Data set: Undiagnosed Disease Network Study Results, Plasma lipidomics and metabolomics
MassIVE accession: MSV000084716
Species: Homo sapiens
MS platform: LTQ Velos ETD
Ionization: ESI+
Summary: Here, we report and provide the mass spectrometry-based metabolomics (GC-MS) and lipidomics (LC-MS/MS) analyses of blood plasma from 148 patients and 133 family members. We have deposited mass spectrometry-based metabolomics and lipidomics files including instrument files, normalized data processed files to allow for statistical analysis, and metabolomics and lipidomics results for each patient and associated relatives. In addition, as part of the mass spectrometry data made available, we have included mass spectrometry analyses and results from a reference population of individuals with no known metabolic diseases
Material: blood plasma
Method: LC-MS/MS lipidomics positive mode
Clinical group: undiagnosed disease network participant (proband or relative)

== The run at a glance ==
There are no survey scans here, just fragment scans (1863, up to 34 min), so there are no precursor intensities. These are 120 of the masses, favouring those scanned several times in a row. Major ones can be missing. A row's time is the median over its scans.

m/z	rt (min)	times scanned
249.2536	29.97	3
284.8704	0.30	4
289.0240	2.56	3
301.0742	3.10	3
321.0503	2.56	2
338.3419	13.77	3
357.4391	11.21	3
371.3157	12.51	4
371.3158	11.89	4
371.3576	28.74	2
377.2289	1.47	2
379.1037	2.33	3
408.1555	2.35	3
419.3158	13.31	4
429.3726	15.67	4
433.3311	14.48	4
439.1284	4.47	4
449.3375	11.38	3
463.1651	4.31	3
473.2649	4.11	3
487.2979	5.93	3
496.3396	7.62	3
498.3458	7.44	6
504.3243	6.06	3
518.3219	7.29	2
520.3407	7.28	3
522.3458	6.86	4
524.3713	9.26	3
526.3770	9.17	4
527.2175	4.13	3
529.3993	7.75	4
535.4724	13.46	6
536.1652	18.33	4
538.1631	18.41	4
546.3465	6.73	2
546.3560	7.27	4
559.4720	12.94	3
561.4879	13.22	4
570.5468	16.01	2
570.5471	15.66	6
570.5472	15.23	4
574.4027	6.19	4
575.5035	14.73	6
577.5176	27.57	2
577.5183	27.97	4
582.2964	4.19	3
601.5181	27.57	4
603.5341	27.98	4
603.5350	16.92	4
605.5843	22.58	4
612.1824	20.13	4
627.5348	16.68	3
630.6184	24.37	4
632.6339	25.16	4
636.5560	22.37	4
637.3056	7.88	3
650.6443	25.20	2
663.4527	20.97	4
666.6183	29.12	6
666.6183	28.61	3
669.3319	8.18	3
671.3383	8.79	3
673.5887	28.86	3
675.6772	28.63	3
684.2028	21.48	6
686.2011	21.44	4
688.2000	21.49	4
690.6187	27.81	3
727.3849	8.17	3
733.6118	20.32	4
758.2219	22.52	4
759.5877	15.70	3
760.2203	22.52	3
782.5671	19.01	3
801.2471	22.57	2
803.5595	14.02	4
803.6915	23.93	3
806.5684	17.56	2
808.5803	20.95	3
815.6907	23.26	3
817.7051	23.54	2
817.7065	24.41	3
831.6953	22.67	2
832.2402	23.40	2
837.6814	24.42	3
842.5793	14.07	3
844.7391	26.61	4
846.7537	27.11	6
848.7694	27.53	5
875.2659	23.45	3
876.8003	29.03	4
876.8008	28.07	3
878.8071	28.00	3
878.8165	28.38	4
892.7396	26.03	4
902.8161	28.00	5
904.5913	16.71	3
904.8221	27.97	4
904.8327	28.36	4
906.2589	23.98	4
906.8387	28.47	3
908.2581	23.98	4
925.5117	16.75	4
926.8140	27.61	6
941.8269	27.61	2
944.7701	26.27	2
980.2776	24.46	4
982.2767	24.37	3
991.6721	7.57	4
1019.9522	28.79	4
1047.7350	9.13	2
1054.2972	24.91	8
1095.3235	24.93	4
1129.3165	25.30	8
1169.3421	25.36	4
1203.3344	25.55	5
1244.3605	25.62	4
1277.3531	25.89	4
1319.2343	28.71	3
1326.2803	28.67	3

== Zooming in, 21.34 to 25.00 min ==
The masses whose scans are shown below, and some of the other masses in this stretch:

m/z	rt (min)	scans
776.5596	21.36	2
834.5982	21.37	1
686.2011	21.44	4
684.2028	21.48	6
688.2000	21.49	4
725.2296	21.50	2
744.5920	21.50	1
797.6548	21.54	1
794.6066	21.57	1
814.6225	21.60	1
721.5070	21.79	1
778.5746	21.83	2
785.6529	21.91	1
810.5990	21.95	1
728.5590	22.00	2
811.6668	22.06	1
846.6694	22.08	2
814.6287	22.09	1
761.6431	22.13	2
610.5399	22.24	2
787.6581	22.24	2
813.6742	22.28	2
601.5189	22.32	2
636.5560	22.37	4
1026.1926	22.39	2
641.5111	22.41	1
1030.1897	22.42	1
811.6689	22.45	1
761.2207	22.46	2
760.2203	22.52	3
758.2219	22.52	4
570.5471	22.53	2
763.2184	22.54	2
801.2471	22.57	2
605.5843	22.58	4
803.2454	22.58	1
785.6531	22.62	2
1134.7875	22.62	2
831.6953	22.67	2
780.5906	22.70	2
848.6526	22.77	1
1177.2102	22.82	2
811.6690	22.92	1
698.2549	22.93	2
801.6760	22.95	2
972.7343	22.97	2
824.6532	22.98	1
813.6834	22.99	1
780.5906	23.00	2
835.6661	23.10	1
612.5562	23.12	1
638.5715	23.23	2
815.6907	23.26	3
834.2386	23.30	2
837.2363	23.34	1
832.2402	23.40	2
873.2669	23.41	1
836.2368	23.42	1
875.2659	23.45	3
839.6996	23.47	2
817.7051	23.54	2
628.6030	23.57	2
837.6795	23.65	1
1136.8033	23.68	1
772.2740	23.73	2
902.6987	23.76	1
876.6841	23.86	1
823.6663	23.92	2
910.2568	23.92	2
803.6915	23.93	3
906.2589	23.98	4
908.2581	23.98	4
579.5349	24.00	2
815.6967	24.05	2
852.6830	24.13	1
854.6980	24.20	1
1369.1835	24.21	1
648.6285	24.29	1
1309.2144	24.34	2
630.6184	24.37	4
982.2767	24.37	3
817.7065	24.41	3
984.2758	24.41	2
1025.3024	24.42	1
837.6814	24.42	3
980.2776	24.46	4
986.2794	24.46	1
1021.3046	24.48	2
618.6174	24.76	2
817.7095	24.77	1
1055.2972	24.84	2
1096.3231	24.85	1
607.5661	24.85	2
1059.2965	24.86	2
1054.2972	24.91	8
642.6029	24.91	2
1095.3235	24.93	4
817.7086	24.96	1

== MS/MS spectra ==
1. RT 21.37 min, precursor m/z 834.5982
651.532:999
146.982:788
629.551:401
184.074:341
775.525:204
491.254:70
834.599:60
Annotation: Precursor loses C3H9N to 775.525. Peaks explained: 775.525 C43H77NaO8P+, 491.254 C25H41NaO6P+, 146.982 C2H5NaO4P+. Best ion formula, uncertain: C46H86NNaO8P+. (p = 0.59) Class: Glycerophospholipids.

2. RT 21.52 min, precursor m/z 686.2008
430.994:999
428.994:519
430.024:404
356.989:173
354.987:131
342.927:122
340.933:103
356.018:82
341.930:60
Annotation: Likely siloxane background ion. This scan alone may not settle the call. (p = 0.93)

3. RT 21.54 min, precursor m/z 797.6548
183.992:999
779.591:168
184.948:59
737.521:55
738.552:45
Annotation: Probably SM 41:3;O2, C46H89N2O6P, as [M+H]+. This scan alone may not settle the call. (p = 0.72)

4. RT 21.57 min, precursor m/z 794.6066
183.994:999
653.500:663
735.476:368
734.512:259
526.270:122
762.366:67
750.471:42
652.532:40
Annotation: Best ion formula, uncertain: C46H85NO7P+. This scan alone may not settle the call. Some main peaks are unassigned, so the spectrum may be mixed.

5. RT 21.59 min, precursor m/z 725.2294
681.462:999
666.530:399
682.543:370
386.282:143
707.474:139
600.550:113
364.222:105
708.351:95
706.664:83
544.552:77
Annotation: Best ion formula, uncertain: C33H41O18+. This scan alone may not settle the call. Some main peaks are unassigned, so the spectrum may be mixed.

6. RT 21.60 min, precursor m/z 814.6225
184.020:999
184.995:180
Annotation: Best ion formula, uncertain: C46H87NO8P+. What was isolated is the M+2 isotope of that ion.

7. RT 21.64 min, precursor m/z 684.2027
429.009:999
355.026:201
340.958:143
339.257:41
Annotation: Likely siloxane background ion. This scan alone may not settle the call. (p = 0.93)

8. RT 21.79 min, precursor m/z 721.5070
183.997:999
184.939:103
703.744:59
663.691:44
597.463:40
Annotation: Best ion formula, uncertain: C38H73O12+. This scan alone may not settle the call. Some main peaks are unassigned, so the spectrum may be mixed.

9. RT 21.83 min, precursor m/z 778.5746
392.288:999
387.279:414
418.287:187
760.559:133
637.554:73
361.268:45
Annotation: Best ion formula, uncertain: C45H81NO7P+. This scan alone may not settle the call. Some main peaks are unassigned, so the spectrum may be mixed.

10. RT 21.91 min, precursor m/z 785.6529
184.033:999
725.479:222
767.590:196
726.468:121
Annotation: Best ion formula, uncertain: C45H90N2O6P+. This scan alone may not settle the call. Some main peaks are unassigned, so the spectrum may be mixed.

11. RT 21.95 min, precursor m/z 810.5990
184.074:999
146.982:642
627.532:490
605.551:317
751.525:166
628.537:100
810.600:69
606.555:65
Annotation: Precursor loses C3H9N to 751.525. The ion is C44H86NNaO8P+. This scan alone may not settle the call. (p = 0.92)

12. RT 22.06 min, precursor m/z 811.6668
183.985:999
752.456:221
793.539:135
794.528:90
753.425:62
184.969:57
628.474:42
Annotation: Best ion formula, uncertain: C47H92N2O6P+. This scan alone may not settle the call. Some main peaks are unassigned, so the spectrum may be mixed.

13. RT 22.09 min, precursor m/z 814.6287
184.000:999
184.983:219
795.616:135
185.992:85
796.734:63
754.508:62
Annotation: Ion C46H89NO8P+, likely [M+H]+ of C46H88NO8P; structure open. This scan alone may not settle the call. (p = 0.72)

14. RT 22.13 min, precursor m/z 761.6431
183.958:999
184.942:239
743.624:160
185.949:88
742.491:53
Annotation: Best ion formula, uncertain: C43H88N2O6P+. What was isolated is the M+2 isotope of that ion.

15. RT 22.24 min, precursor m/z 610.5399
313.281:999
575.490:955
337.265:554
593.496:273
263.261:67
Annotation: The ion is C37H72NO5+.

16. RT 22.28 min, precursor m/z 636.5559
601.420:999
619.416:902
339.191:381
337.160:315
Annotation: The ion is C39H74NO5+. This scan alone may not settle the call. Some main peaks are unassigned, so the spectrum may be mixed.

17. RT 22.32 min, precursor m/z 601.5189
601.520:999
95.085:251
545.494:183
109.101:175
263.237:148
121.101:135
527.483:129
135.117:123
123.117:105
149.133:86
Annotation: Assigned product ions: 545.494 C36H65O3+, 263.237 C18H31O+, 109.101 C8H13+, 95.085 C7H11+. Best ion formula, uncertain: C39H69O4+. (p = 0.85)

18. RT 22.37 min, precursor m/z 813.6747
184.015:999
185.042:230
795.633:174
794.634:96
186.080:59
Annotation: Tentatively the lipid SM 42:3;O2 (C47H91N2O6P, [M+H]+). What was isolated is the M+2 isotope of that ion. (p = 0.60)

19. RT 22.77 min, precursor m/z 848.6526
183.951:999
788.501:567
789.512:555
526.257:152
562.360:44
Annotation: Best ion formula, uncertain: C50H91NO7P+. This scan alone may not settle the call. Some main peaks are unassigned, so the spectrum may be mixed.

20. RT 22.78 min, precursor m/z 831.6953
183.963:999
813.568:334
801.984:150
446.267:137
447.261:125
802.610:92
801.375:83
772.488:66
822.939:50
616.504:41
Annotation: Tentatively the lipid SM 42:1;O3 (C47H95N2O7P, [M+H]+). This scan alone may not settle the call. (p = 0.68)

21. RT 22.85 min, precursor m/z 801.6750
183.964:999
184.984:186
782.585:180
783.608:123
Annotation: Best ion formula, uncertain: C46H92N2O6P+. What was isolated is the M+2 isotope of that ion.

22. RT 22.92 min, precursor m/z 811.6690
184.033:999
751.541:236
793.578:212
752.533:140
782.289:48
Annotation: Best ion formula, uncertain: C47H92N2O6P+. This scan alone may not settle the call.

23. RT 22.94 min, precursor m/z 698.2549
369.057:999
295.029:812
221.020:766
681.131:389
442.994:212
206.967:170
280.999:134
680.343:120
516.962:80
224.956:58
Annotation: Likely siloxane background ion. This scan alone may not settle the call. (p = 0.93)

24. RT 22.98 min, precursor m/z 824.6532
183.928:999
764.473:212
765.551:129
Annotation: Best ion formula, uncertain: C48H91NO7P+. Some main peaks are unassigned, so the spectrum may be mixed.

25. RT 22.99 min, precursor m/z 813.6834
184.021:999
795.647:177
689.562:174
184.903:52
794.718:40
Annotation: Best ion formula, uncertain: C47H94N2O6P+. This scan alone may not settle the call. Some main peaks are unassigned, so the spectrum may be mixed.

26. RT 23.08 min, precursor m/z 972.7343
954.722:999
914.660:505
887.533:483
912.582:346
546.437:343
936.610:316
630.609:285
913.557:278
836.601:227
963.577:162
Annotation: Precursor loses H2O to 954.722. Fragment formulas: 954.722 C54H100NO12+, 914.660 C50H92NO13+, 546.437 C30H60NO7+. Probably Hex2Cer 42:2;O2, C54H101NO13, as [M+H]+.

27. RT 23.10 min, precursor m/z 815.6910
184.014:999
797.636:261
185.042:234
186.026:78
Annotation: Tentatively the lipid SM 42:2;O2 (C47H93N2O6P, [M+H]+). What was isolated is the M+2 isotope of that ion. (p = 0.56)

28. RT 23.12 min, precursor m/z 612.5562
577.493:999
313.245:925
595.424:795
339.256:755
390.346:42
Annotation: Best ion formula, uncertain: C37H74NO5+. This scan alone may not settle the call. Some main peaks are unassigned, so the spectrum may be mixed.

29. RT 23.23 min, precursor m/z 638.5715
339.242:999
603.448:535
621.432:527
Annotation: Best ion formula, uncertain: C39H76NO5+. Some main peaks are unassigned, so the spectrum may be mixed.

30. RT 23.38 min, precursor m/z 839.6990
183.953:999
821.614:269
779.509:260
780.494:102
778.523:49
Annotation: The ion is C49H96N2O6P+. This scan alone may not settle the call. Some main peaks are unassigned, so the spectrum may be mixed.

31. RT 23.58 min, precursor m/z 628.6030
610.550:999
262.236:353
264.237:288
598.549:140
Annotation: The ion is C42H78NO2+. This scan alone may not settle the call. Some main peaks are unassigned, so the spectrum may be mixed.

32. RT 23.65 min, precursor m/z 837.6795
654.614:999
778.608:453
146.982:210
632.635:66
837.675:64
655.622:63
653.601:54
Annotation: Precursor loses C3H9N to 778.608. Probably SM 42:1;O2, C47H95N2O6P, as [M+Na]+. (p = 0.82)

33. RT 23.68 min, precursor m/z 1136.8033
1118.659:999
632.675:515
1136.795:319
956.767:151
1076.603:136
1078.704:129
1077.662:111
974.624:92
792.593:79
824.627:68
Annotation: Best ion formula, uncertain: C60H114NO18+. This scan alone may not settle the call.

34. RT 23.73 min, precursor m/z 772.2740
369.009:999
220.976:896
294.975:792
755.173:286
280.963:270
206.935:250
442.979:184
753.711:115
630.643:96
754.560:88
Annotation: Likely siloxane background ion. This scan alone may not settle the call. (p = 0.93)

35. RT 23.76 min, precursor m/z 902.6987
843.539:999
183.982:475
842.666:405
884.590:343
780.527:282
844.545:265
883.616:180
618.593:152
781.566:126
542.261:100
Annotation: Best ion formula, uncertain: C54H97NO7P+. This scan alone may not settle the call. Some main peaks are unassigned, so the spectrum may be mixed.

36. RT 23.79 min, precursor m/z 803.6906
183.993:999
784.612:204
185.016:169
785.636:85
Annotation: Best ion formula, uncertain: C46H94N2O6P+. What was isolated is the M+2 isotope of that ion.

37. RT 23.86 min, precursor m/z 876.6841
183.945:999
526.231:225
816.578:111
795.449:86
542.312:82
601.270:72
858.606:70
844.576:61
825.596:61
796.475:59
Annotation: Best ion formula, uncertain: C52H95NO7P+. This scan alone may not settle the call. Some main peaks are unassigned, so the spectrum may be mixed.

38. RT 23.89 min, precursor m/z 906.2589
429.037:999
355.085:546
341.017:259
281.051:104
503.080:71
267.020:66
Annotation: Likely siloxane background ion. This scan alone may not settle the call. (p = 0.93)

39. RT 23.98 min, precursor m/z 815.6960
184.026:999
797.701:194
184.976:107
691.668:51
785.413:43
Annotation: The ion is C47H96N2O6P+. This scan alone may not settle the call.

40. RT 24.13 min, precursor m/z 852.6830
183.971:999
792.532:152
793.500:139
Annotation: Best ion formula, uncertain: C50H95NO7P+. This scan alone may not settle the call. Some main peaks are unassigned, so the spectrum may be mixed.

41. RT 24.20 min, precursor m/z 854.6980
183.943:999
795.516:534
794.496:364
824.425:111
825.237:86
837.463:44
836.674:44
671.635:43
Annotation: Best ion formula, uncertain: C50H97NO7P+. This scan alone may not settle the call. Some main peaks are unassigned, so the spectrum may be mixed.

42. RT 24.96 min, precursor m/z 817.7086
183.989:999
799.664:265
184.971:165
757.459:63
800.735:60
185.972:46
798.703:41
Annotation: Best ion formula, uncertain: C47H96N2O6P+. What was isolated is the M+2 isotope of that ion.

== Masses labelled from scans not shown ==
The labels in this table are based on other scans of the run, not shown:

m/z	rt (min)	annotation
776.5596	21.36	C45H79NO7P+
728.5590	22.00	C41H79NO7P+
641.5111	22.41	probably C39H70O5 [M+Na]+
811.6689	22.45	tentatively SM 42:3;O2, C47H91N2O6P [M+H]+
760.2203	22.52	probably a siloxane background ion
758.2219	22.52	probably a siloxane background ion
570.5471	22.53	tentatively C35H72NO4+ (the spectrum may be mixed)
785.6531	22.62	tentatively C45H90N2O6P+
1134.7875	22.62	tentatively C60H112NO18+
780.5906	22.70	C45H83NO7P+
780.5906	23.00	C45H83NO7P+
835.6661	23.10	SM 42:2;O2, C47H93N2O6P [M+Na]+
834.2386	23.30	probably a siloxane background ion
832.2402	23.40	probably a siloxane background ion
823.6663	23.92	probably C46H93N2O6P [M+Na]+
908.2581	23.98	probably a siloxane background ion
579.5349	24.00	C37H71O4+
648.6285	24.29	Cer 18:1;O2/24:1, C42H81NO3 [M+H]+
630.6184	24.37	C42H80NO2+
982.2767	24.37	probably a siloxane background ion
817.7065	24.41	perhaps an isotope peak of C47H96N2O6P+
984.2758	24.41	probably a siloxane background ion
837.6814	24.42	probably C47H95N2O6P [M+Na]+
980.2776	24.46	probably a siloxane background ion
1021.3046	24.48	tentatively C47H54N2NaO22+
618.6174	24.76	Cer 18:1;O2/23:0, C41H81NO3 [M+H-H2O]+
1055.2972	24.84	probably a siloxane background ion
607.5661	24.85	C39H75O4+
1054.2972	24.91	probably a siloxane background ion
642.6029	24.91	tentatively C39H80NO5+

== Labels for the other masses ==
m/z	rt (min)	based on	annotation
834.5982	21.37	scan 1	tentatively C46H86NNaO8P+
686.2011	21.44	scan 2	probably a siloxane background ion
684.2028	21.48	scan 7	probably a siloxane background ion
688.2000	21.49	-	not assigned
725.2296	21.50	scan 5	tentatively C33H41O18+ (the spectrum may be mixed)
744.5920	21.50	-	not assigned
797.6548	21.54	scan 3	likely SM 41:3;O2, C46H89N2O6P [M+H]+
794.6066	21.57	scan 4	tentatively C46H85NO7P+ (the spectrum may be mixed)
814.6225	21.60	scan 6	perhaps an isotope peak of C46H87NO8P+
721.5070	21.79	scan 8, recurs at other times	tentatively C38H73O12+ (the spectrum may be mixed) (perhaps background, or a peak's tail)
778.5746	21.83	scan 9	tentatively C45H81NO7P+ (the spectrum may be mixed)
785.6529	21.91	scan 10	tentatively C45H90N2O6P+ (the spectrum may be mixed)
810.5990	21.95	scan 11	probably C44H86NNaO8P+
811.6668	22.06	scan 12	tentatively C47H92N2O6P+ (the spectrum may be mixed)
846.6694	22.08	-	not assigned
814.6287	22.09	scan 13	probably C46H88NO8P [M+H]+
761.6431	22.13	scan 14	perhaps an isotope peak of C43H88N2O6P+
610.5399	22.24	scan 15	probably C37H72NO5+
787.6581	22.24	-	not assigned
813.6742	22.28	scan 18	perhaps an isotope peak of C47H92N2O6P+
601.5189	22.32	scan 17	tentatively C39H69O4+
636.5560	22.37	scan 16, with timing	probably [M+NH4]+ of the molecule that gives 641.5111 (C39H70O5)
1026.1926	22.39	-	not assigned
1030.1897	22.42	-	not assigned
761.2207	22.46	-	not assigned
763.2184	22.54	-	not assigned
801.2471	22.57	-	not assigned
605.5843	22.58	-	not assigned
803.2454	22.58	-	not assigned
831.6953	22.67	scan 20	tentatively SM 42:1;O3, C47H95N2O7P [M+H]+
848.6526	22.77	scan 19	tentatively C50H91NO7P+ (the spectrum may be mixed)
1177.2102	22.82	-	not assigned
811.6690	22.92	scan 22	tentatively C47H92N2O6P+
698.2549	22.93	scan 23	probably a siloxane background ion
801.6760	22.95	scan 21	perhaps an isotope peak of C46H92N2O6P+
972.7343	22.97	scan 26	likely Hex2Cer 42:2;O2, C54H101NO13 [M+H]+
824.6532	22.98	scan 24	tentatively C48H91NO7P+ (the spectrum may be mixed)
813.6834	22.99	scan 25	tentatively C47H94N2O6P+ (the spectrum may be mixed)
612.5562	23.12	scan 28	tentatively C37H74NO5+ (the spectrum may be mixed)
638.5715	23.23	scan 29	tentatively C39H76NO5+ (the spectrum may be mixed)
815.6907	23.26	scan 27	perhaps an isotope peak of C47H94N2O6P+
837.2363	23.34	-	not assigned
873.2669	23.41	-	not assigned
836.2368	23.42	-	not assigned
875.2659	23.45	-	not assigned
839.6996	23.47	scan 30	probably C49H96N2O6P+ (the spectrum may be mixed)
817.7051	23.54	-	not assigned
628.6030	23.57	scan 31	probably C42H78NO2+ (the spectrum may be mixed)
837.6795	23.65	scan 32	likely SM 42:1;O2, C47H95N2O6P [M+Na]+
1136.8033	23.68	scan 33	tentatively C60H114NO18+
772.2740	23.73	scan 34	probably a siloxane background ion
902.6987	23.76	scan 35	tentatively C54H97NO7P+ (the spectrum may be mixed)
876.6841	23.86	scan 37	tentatively C52H95NO7P+ (the spectrum may be mixed)
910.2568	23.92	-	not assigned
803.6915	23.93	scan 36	perhaps an isotope peak of C46H94N2O6P+
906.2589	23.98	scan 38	probably a siloxane background ion
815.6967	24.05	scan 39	probably C47H96N2O6P+
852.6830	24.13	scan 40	tentatively C50H95NO7P+ (the spectrum may be mixed)
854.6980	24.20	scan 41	tentatively C50H97NO7P+ (the spectrum may be mixed)
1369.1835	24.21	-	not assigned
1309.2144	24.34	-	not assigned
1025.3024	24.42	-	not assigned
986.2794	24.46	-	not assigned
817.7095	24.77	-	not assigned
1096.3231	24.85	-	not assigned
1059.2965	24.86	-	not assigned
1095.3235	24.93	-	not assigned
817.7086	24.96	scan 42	perhaps an isotope peak of C47H96N2O6P+

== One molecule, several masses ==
- At 22.41 min, 2 masses probably come from one molecule, C39H70O5: 641.5111 [M+Na]+ and 636.5560 [M+NH4]+.